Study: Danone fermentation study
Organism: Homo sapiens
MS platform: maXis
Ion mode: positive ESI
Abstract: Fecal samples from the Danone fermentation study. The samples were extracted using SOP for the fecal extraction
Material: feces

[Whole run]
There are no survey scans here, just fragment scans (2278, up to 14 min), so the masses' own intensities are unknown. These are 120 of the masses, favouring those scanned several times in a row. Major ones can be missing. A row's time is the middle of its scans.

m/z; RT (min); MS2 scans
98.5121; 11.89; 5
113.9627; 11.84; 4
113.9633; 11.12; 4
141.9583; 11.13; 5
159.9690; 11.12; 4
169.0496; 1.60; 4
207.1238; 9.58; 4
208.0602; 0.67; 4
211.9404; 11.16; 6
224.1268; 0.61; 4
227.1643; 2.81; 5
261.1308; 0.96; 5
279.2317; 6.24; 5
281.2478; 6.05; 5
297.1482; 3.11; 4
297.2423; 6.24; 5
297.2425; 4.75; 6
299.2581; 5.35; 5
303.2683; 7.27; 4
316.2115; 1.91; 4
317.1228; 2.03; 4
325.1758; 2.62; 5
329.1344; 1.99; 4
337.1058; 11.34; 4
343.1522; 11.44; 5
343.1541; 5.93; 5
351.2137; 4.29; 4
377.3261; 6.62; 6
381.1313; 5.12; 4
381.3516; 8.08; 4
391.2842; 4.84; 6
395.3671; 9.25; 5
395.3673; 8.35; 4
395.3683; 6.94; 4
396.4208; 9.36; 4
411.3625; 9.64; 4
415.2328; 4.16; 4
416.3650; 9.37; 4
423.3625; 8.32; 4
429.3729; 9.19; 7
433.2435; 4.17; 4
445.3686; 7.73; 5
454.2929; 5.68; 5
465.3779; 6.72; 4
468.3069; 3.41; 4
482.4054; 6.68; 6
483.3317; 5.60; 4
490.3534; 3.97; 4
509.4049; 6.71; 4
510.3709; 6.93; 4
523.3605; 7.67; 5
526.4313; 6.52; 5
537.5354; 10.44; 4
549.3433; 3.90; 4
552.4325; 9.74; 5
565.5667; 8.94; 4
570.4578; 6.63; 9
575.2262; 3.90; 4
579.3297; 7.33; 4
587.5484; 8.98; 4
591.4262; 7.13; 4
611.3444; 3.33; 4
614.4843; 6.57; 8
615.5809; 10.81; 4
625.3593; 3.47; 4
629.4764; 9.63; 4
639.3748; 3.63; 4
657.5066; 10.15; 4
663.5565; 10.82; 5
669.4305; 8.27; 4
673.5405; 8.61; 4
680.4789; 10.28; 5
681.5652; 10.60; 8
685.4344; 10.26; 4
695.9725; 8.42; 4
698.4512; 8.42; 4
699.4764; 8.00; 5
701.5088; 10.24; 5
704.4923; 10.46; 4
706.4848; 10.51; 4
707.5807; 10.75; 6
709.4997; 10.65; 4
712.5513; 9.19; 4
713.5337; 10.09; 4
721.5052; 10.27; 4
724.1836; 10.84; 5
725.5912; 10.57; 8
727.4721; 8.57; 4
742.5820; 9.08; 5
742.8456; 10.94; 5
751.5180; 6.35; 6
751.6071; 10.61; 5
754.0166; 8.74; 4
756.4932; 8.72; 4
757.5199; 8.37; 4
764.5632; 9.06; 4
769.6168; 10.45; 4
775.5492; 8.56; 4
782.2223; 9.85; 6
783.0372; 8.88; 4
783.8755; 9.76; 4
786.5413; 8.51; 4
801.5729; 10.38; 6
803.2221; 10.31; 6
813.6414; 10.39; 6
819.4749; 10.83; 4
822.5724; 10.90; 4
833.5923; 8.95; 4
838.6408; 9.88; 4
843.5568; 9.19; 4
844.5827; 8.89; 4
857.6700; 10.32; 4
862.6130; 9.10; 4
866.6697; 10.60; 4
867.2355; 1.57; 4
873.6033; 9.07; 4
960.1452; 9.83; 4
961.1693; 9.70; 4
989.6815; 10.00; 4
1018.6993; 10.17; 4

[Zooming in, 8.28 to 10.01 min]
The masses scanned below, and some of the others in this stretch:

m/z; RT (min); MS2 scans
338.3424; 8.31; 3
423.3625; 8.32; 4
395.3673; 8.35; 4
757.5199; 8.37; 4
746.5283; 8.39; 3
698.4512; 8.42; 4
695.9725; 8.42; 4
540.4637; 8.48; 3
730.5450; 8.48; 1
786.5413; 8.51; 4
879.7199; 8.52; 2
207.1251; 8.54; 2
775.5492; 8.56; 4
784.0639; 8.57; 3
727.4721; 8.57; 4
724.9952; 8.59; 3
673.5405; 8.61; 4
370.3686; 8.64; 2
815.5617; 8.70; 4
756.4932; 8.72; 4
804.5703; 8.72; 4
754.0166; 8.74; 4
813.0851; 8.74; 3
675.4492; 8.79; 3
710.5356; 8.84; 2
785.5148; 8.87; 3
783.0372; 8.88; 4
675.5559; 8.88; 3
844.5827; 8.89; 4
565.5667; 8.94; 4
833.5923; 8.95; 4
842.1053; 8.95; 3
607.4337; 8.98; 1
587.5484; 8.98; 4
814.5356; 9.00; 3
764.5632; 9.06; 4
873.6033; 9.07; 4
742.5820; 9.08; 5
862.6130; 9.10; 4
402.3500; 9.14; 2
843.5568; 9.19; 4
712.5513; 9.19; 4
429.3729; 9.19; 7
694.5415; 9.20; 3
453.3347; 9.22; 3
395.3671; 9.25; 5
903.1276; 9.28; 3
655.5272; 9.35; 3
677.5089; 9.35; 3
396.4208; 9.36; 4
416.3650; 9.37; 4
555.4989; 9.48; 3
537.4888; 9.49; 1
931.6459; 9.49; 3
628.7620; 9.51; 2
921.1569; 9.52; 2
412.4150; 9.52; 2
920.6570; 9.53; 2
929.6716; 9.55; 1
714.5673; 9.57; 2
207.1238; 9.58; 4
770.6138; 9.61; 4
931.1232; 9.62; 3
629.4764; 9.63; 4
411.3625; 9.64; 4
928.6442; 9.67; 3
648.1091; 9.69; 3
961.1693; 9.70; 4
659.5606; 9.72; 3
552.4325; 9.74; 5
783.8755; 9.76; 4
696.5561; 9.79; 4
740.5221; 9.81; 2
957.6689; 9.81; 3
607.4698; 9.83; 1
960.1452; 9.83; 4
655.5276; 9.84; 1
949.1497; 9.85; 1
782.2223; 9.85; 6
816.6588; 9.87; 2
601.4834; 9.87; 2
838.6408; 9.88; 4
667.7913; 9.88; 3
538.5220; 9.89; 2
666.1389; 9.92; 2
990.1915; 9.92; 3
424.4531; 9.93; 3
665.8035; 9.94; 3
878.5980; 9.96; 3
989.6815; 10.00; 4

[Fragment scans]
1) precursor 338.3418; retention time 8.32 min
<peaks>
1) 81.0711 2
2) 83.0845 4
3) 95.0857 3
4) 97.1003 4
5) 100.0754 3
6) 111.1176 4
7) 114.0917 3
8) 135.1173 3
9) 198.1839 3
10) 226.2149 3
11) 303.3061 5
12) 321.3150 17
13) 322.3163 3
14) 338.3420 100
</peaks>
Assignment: Ion C22H44NO+, likely [M+H]+ of C22H43NO; structure open. Estimated probability 0.96. Class: Fatty Acyls.
Assigned peaks: 83.0845 C6H11+; 95.0857 C7H11+; 97.1003 C7H13+; 100.0754 C5H10NO+; 114.0917 C6H12NO+; 135.1173 C10H15+; 198.1839 C12H24NO+; 226.2149 C14H28NO+; 321.3150 C22H41O+ loss of NH3; 338.3420 C22H44NO+ precursor

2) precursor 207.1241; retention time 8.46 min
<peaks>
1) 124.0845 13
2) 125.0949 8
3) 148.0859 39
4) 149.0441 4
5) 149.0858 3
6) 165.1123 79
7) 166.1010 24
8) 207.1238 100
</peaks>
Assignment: Ion formula C10H15N4O+; adduct and structure open. Estimated probability 1.00.
Assigned peaks: 125.0949 C8H13O+ loss of C2H2N4; 148.0859 C8H10N3+ loss of C2H5NO; 165.1123 C8H13N4+ loss of C2H2O; 207.1238 C10H15N4O+ precursor

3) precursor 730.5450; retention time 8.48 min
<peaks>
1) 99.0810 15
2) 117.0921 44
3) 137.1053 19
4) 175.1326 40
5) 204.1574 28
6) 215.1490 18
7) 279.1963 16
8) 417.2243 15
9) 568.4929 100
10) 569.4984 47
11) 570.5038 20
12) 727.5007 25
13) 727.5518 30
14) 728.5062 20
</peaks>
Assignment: Mass differences fit C6H10O5 to 568.4929. No confident formula. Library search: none.

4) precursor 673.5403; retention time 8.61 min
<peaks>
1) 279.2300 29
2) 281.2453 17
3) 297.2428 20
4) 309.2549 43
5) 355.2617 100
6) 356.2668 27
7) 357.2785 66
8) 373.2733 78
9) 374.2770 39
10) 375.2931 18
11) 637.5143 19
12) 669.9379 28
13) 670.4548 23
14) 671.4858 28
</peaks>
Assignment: Ion C42H73O6+, likely [M+H]+ of C42H72O6; structure open. Estimated probability 0.94. Class: Steroids and steroid derivatives.
Assigned peaks: 279.2300 C18H31O2+; 281.2453 C18H33O2+; 297.2428 C18H33O3+; 355.2617 C24H35O2+; 357.2785 C24H37O2+; 373.2733 C24H37O3+; 637.5143 C42H69O4+ loss of 2 H2O

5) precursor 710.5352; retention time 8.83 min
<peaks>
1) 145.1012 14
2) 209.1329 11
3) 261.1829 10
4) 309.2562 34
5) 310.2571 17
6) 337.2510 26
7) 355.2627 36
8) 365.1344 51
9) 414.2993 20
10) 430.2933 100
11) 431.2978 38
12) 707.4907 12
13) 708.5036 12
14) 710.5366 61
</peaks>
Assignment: Ion C44H72NO6+, likely [M+H]+ of C44H71NO6; structure open. Estimated probability 0.95. Class: Steroids and steroid derivatives.
Chance of each structure for C44H71NO6 [M+H]+: CCCCCC=CCC=CCCCCCCCC(=O)OC1CCC2(C)C(CCC3C2CC(=O)C2(C)C(C(C)CCC(=O)NCC(=O)O)CCC32)C1 (in silico) 17%; something else 83%
Assigned peaks: 145.1012 C11H13+; 209.1329 C16H17+; 261.1829 C17H25O2+; 309.2562 C23H33+; 337.2510 C24H33O+; 355.2627 C24H35O2+; 414.2993 C26H40NO3+; 430.2933 C26H40NO4+; 710.5366 C44H72NO6+ precursor

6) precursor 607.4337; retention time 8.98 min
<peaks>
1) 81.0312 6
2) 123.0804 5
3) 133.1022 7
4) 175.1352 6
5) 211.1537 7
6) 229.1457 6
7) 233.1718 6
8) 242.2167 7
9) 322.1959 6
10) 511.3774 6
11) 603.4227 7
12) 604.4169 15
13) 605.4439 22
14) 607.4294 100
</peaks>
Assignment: Fragments with one fitting formula: 123.0804 C8H11O+. No confident formula. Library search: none.

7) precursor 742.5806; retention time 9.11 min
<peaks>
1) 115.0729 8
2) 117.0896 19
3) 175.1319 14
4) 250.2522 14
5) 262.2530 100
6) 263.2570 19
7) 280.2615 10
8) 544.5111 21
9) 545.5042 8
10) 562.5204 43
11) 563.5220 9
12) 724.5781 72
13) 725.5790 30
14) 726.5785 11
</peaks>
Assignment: Ion C42H80NO9+, likely [M+H]+ of C42H79NO9; structure open. Estimated probability 0.96. Class: Sphingolipids.
Assigned peaks: 175.1319 C9H19O3+; 250.2522 C17H32N+; 262.2530 C18H32N+; 280.2615 C18H34NO+; 545.5042 C40H65+; 562.5204 C36H68NO3+

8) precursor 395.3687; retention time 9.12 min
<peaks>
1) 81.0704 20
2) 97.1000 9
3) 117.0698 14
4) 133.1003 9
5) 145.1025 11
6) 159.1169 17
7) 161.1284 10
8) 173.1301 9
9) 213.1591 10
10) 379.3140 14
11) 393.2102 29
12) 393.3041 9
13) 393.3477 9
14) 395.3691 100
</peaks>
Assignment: Fragments with one fitting formula: 159.1169 C12H15+, 133.1003 C10H13+, 117.0698 C9H9+, 81.0704 C6H9+. No confident formula. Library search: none.

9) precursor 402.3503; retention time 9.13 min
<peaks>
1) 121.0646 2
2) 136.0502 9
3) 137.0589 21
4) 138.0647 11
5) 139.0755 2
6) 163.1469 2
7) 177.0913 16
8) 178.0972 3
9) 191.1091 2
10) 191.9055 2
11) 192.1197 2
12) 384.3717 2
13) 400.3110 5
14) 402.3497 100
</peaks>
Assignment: Fragments with one fitting formula: 163.1469 C12H19+, 139.0755 C8H11O2+, 121.0646 C8H9O+. No confident formula. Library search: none.

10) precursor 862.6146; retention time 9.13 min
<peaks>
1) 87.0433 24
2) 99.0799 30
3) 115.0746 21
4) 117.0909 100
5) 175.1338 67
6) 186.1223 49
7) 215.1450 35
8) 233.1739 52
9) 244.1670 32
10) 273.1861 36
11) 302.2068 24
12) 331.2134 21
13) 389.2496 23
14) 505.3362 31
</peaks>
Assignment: Fragments with one fitting formula: 117.0909 C6H13O2+, 87.0433 C4H7O2+. No confident formula. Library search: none.

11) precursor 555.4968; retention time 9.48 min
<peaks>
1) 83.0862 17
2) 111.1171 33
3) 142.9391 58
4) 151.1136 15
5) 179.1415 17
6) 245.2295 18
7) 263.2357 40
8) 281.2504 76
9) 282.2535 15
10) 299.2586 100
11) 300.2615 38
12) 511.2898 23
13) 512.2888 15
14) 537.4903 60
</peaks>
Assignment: Tentative composition C34H67O5+.

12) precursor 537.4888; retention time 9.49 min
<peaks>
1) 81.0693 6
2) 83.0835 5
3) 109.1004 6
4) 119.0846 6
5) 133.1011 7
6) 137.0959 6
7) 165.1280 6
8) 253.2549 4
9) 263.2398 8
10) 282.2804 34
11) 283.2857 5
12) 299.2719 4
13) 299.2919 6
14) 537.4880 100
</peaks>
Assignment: Tentative composition C34H65O4+. This ion alone may not settle the call.

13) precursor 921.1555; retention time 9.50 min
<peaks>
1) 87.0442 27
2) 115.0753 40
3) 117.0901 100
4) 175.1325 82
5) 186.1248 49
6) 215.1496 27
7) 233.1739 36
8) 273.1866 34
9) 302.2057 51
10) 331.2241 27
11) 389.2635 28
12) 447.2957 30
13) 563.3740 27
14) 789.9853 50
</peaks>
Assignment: Fragments with one fitting formula: 115.0753 C6H11O2+, 87.0442 C4H7O2+. No confident formula. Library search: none.

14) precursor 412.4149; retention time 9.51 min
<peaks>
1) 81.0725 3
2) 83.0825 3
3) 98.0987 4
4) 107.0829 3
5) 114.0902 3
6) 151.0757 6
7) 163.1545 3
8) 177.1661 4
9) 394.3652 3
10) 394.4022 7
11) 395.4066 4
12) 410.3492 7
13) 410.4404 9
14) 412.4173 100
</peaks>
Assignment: Mass differences fit H2O to 394.4022. Fragments with one fitting formula: 163.1545 C6H19N4O+. No confident formula. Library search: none.

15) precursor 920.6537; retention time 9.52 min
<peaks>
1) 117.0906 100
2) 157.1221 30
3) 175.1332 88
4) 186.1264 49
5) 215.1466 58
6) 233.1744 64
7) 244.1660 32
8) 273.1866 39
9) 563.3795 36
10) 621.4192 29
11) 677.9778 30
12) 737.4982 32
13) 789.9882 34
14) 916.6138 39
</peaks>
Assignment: Fragments with one fitting formula: 157.1221 C9H17O2+, 117.0906 C6H13O2+. No confident formula. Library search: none.

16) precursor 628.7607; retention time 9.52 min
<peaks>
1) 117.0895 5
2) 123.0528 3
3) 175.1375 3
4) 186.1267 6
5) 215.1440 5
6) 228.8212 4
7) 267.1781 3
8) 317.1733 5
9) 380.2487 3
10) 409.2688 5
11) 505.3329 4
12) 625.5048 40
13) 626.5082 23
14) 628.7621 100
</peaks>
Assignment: Likely inorganic or metal-containing ion. A better scan would help confirm this. Estimated probability 0.78.

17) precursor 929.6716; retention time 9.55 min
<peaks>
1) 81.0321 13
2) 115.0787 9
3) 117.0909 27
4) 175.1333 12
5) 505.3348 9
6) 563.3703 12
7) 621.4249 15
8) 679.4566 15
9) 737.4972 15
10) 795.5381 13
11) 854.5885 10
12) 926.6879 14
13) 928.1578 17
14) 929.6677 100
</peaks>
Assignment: Fragments with one fitting formula: 117.0909 C6H13O2+. No confident formula. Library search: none.

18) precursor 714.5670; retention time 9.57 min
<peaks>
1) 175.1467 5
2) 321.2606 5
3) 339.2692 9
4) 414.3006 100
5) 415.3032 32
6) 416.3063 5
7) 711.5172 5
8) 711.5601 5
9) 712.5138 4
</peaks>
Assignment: Ion C44H76NO6+, likely [M+H]+ of C44H75NO6; structure open. Estimated probability 0.86. Class: Steroids and steroid derivatives. A better scan would help confirm this.
Chance of each structure for C44H75NO6 [M+H]+: CCCCCCCCC=CCCCCCCCC(=O)OC1CCC2(C)C(CCC3C2CC(O)C2(C)C(C(C)CCC(=O)NCC(=O)O)CCC32)C1 (in silico) 11%; CCCCCCCCC=CCCCCCCCC(=O)OC1CCC2(C)C(C1)CC(O)C1C2CCC2(C)C(C(C)CCC(=O)NCC(=O)O)CCC12 (in silico) 4%; something else 85%
Assigned peaks: 175.1467 C13H19+; 414.3006 C26H40NO3+

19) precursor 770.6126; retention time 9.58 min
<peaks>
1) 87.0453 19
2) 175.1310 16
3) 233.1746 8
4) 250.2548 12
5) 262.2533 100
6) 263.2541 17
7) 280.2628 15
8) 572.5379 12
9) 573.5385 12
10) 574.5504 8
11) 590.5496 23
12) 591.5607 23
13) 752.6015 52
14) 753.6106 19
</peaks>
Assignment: Ion C44H84NO9+, likely [M+H]+ of C44H83NO9; structure open. Estimated probability 0.96. Class: Sphingolipids.
Assigned peaks: 233.1746 C12H25O4+; 262.2533 C18H32N+; 280.2628 C18H34NO+; 572.5379 C38H70NO2+; 573.5385 C42H69+; 590.5496 C38H72NO3+; 752.6015 C44H82NO8+ loss of H2O; 753.6106 C44H83NO8+•

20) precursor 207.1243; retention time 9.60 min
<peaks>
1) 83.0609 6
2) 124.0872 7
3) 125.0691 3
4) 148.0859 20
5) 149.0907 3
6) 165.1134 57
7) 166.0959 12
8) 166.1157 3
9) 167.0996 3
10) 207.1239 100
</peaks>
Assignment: Ion C10H15N4O+, likely [M+H]+ of C10H14N4O; structure open. Estimated probability 0.80.
Assigned peaks: 83.0609 C4H7N2+; 124.0872 C6H10N3+ loss of C4H5NO; 148.0859 C8H10N3+ loss of C2H5NO; 165.1134 C8H13N4+ loss of C2H2O; 207.1239 C10H15N4O+ precursor

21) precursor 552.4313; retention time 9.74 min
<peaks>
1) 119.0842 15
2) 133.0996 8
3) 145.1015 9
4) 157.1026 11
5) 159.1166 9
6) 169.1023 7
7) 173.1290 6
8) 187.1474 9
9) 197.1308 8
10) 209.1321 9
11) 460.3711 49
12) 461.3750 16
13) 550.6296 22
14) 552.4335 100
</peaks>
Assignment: Fragments with one fitting formula: 159.1166 C12H15+, 145.1015 C11H13+. No confident formula. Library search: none.

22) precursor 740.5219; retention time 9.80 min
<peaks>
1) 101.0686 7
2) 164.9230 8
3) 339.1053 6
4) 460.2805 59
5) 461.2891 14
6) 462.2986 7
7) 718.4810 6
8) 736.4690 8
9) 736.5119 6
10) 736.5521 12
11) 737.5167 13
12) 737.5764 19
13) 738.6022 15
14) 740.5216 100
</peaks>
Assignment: Tentative composition C41H75NO8P+.

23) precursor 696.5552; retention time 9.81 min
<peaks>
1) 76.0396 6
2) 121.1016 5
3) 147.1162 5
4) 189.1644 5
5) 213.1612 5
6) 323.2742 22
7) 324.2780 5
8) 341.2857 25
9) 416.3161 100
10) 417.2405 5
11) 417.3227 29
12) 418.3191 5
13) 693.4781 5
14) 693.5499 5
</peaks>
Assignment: Tentative composition C44H74NO5+. A better scan would help confirm this. Estimated probability 0.87.
Chance of each structure for C44H73NO5 [M+H]+: CCCCCC=CCC=CCCCCCCCC(=O)OC1CCC2(C)C(CCC3C2CCC2(C)C(C(C)CCC(=O)NCC(=O)O)CCC32)C1 17%; something else 83%
Assigned peaks: 76.0396 C2H6NO2+; 121.1016 C9H13+; 147.1162 C11H15+; 416.3161 C26H42NO3+; 417.3227 C26H43NO3+•

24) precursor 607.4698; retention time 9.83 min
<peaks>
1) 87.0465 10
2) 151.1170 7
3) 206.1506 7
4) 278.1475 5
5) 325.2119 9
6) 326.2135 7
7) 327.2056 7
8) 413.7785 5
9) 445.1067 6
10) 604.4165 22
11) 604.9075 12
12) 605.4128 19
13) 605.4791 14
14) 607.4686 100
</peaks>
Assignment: Tentative composition C38H64NaO4+. A better scan would help confirm this.

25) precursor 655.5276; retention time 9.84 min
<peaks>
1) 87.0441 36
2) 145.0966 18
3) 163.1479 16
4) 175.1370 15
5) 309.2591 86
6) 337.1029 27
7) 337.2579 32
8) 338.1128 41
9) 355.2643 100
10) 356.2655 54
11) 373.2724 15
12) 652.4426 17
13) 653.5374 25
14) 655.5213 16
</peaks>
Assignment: Ion formula C42H71O5+; adduct and structure open. A better scan would help confirm this.

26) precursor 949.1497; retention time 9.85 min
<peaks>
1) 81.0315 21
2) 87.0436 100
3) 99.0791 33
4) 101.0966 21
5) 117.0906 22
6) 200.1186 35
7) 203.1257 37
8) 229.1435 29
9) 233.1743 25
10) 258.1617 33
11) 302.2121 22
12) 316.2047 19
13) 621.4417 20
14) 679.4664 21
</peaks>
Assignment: Fragments with one fitting formula: 117.0906 C6H13O2+, 101.0966 C6H13O+, 87.0436 C4H7O2+. No confident formula. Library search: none.

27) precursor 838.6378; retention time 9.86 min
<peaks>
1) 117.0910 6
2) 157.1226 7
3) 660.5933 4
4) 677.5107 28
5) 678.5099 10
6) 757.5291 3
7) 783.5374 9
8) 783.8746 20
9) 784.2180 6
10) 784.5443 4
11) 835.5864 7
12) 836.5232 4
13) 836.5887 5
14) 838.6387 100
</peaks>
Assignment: Ion formula C46H89NNaO10+; adduct and structure open. This ion alone may not settle the call.

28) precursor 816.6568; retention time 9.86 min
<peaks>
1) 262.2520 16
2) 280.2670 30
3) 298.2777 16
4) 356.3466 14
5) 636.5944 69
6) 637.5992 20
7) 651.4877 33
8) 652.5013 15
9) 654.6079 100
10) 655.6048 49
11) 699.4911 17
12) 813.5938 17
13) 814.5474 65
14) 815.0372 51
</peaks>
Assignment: Tentative composition C46H90NO10+. A better scan would help confirm this.

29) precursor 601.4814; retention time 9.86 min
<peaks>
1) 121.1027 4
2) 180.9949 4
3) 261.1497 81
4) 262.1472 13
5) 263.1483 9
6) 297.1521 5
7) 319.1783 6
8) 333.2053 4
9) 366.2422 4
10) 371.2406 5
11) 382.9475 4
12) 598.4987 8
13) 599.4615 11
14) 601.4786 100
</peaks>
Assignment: Tentative composition C38H65O5+. A better scan would help confirm this.

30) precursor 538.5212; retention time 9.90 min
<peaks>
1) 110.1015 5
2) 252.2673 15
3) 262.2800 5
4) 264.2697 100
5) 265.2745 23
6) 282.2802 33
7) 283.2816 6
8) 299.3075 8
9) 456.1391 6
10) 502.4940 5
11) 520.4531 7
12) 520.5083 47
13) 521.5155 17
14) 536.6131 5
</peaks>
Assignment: ceramide; Cer 18:1;O2/16:0; C34H67NO3; [M+H]+. Double-bond positions are not determined.
Assigned peaks: 252.2673 C17H34N+; 520.5083 C34H66NO2+ loss of H2O

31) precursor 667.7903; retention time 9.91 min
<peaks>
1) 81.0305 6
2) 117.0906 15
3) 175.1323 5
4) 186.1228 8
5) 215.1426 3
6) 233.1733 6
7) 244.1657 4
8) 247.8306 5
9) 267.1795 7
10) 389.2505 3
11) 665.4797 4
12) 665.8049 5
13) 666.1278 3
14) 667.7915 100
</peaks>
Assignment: Likely inorganic or metal-containing ion. A better scan would help confirm this. Estimated probability 0.78.

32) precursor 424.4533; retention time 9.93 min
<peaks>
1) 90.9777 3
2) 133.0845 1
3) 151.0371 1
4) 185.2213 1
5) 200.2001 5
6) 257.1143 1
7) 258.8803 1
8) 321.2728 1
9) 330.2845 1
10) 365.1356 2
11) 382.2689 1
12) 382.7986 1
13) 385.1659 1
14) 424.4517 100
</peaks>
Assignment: Tentative composition C28H58NO+. A better scan would help confirm this.

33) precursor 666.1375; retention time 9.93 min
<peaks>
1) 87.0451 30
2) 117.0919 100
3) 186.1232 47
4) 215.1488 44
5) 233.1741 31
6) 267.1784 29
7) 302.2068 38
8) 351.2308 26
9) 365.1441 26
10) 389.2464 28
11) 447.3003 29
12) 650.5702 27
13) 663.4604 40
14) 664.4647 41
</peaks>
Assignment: Likely inorganic or metal-containing ion. A better scan would help confirm this. Estimated probability 0.75.

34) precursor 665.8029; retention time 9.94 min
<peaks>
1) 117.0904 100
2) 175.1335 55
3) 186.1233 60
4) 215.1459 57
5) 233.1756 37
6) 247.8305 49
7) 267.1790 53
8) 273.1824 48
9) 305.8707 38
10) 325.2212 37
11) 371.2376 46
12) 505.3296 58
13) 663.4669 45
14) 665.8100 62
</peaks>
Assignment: Likely inorganic or metal-containing ion. A better scan would help confirm this. Estimated probability 0.77.

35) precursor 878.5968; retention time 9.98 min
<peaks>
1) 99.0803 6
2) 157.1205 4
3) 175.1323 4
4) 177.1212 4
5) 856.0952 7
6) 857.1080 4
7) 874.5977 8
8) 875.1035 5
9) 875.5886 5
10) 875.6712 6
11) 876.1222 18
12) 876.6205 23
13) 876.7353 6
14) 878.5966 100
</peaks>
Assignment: Fragments with one fitting formula: 99.0803 C6H11O+. No confident formula. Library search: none.

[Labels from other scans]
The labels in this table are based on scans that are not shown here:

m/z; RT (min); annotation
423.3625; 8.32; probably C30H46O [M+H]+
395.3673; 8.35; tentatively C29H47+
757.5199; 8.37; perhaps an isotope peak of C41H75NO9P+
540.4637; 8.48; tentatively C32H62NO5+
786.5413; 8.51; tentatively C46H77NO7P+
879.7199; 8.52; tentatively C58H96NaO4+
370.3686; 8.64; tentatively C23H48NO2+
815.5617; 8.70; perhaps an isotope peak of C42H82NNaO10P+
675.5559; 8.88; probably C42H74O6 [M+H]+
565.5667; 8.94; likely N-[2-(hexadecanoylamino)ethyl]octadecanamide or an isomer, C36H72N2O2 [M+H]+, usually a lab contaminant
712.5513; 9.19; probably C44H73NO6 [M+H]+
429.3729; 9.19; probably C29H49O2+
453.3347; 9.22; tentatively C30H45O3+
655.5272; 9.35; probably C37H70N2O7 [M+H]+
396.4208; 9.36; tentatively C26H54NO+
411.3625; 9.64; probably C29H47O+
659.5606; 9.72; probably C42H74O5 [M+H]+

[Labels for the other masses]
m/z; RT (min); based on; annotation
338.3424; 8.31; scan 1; probably C22H43NO [M+H]+
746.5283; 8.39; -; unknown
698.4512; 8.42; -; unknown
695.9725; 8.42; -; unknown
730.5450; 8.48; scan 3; unknown
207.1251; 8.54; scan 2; C10H15N4O+
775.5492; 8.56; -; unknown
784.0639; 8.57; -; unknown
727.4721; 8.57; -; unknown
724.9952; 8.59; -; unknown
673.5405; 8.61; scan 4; probably C42H72O6 [M+H]+
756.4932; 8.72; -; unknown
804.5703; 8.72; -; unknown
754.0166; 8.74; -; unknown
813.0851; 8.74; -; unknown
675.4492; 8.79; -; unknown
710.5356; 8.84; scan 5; probably C44H71NO6 [M+H]+
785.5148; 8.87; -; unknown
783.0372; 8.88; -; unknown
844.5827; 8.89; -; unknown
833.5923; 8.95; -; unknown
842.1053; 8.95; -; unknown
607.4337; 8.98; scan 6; unknown
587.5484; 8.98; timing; probably [M+Na]+ of the molecule that gives 565.5667 (likely N-[2-(hexadecanoylamino)ethyl]octadecanamide or an isomer), usually a lab contaminant
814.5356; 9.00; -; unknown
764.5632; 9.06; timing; probably [M+Na]+ of the molecule that gives 742.5820 (C42H79NO9)
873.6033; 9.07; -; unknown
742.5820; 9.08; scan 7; probably C42H79NO9 [M+H]+
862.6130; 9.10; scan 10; unknown
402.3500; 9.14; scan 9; unknown
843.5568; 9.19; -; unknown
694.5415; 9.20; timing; probably [M+H-H2O]+ of the molecule that gives 712.5513 (C44H73NO6)
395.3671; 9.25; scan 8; unknown
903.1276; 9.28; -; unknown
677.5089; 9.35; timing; probably [M+Na]+ of the molecule that gives 655.5272 (C37H70N2O7)
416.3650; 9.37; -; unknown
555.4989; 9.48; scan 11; tentatively C34H67O5+
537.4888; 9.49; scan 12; tentatively C34H65O4+
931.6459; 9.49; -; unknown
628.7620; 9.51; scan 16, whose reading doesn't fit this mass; unknown
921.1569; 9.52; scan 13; unknown
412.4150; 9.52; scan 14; unknown
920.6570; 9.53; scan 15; unknown
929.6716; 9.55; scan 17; unknown
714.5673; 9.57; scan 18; probably C44H75NO6 [M+H]+
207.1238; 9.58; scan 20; probably C10H14N4O [M+H]+
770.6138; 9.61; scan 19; probably C44H83NO9 [M+H]+
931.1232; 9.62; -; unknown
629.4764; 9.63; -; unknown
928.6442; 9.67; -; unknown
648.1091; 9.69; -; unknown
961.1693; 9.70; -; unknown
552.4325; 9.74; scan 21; unknown
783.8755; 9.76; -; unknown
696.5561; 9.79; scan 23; tentatively C44H74NO5+
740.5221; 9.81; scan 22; tentatively C41H75NO8P+
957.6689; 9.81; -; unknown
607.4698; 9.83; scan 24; tentatively C38H64NaO4+
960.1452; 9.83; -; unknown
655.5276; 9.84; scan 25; probably C42H71O5+
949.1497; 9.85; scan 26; unknown
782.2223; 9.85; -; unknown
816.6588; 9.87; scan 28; tentatively C46H90NO10+
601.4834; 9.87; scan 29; tentatively C38H65O5+
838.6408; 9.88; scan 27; probably C46H89NNaO10+
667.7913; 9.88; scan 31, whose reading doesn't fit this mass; unknown
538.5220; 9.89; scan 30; Cer 18:1;O2/16:0, C34H67NO3 [M+H]+
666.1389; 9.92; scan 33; probably an inorganic or metal-containing ion
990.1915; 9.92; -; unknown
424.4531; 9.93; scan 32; tentatively C28H58NO+
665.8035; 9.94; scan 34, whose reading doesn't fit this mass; unknown
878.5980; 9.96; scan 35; unknown
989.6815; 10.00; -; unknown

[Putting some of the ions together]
- At 8.94 min, 2 masses probably come from one molecule, likely N-[2-(hexadecanoylamino)ethyl]octadecanamide or an isomer (C36H72N2O2), usually a lab contaminant: 565.5667 [M+H]+ and 587.5484 [M+Na]+.
- At 9.08 min, 2 masses probably come from one molecule, C42H79NO9: 742.5820 [M+H]+ and 764.5632 [M+Na]+.
- At 9.19 min, 2 masses probably come from one molecule, C44H73NO6: 712.5513 [M+H]+ and 694.5415 [M+H-H2O]+.
- At 9.35 min, 2 masses probably come from one molecule, C37H70N2O7: 655.5272 [M+H]+ and 677.5089 [M+Na]+.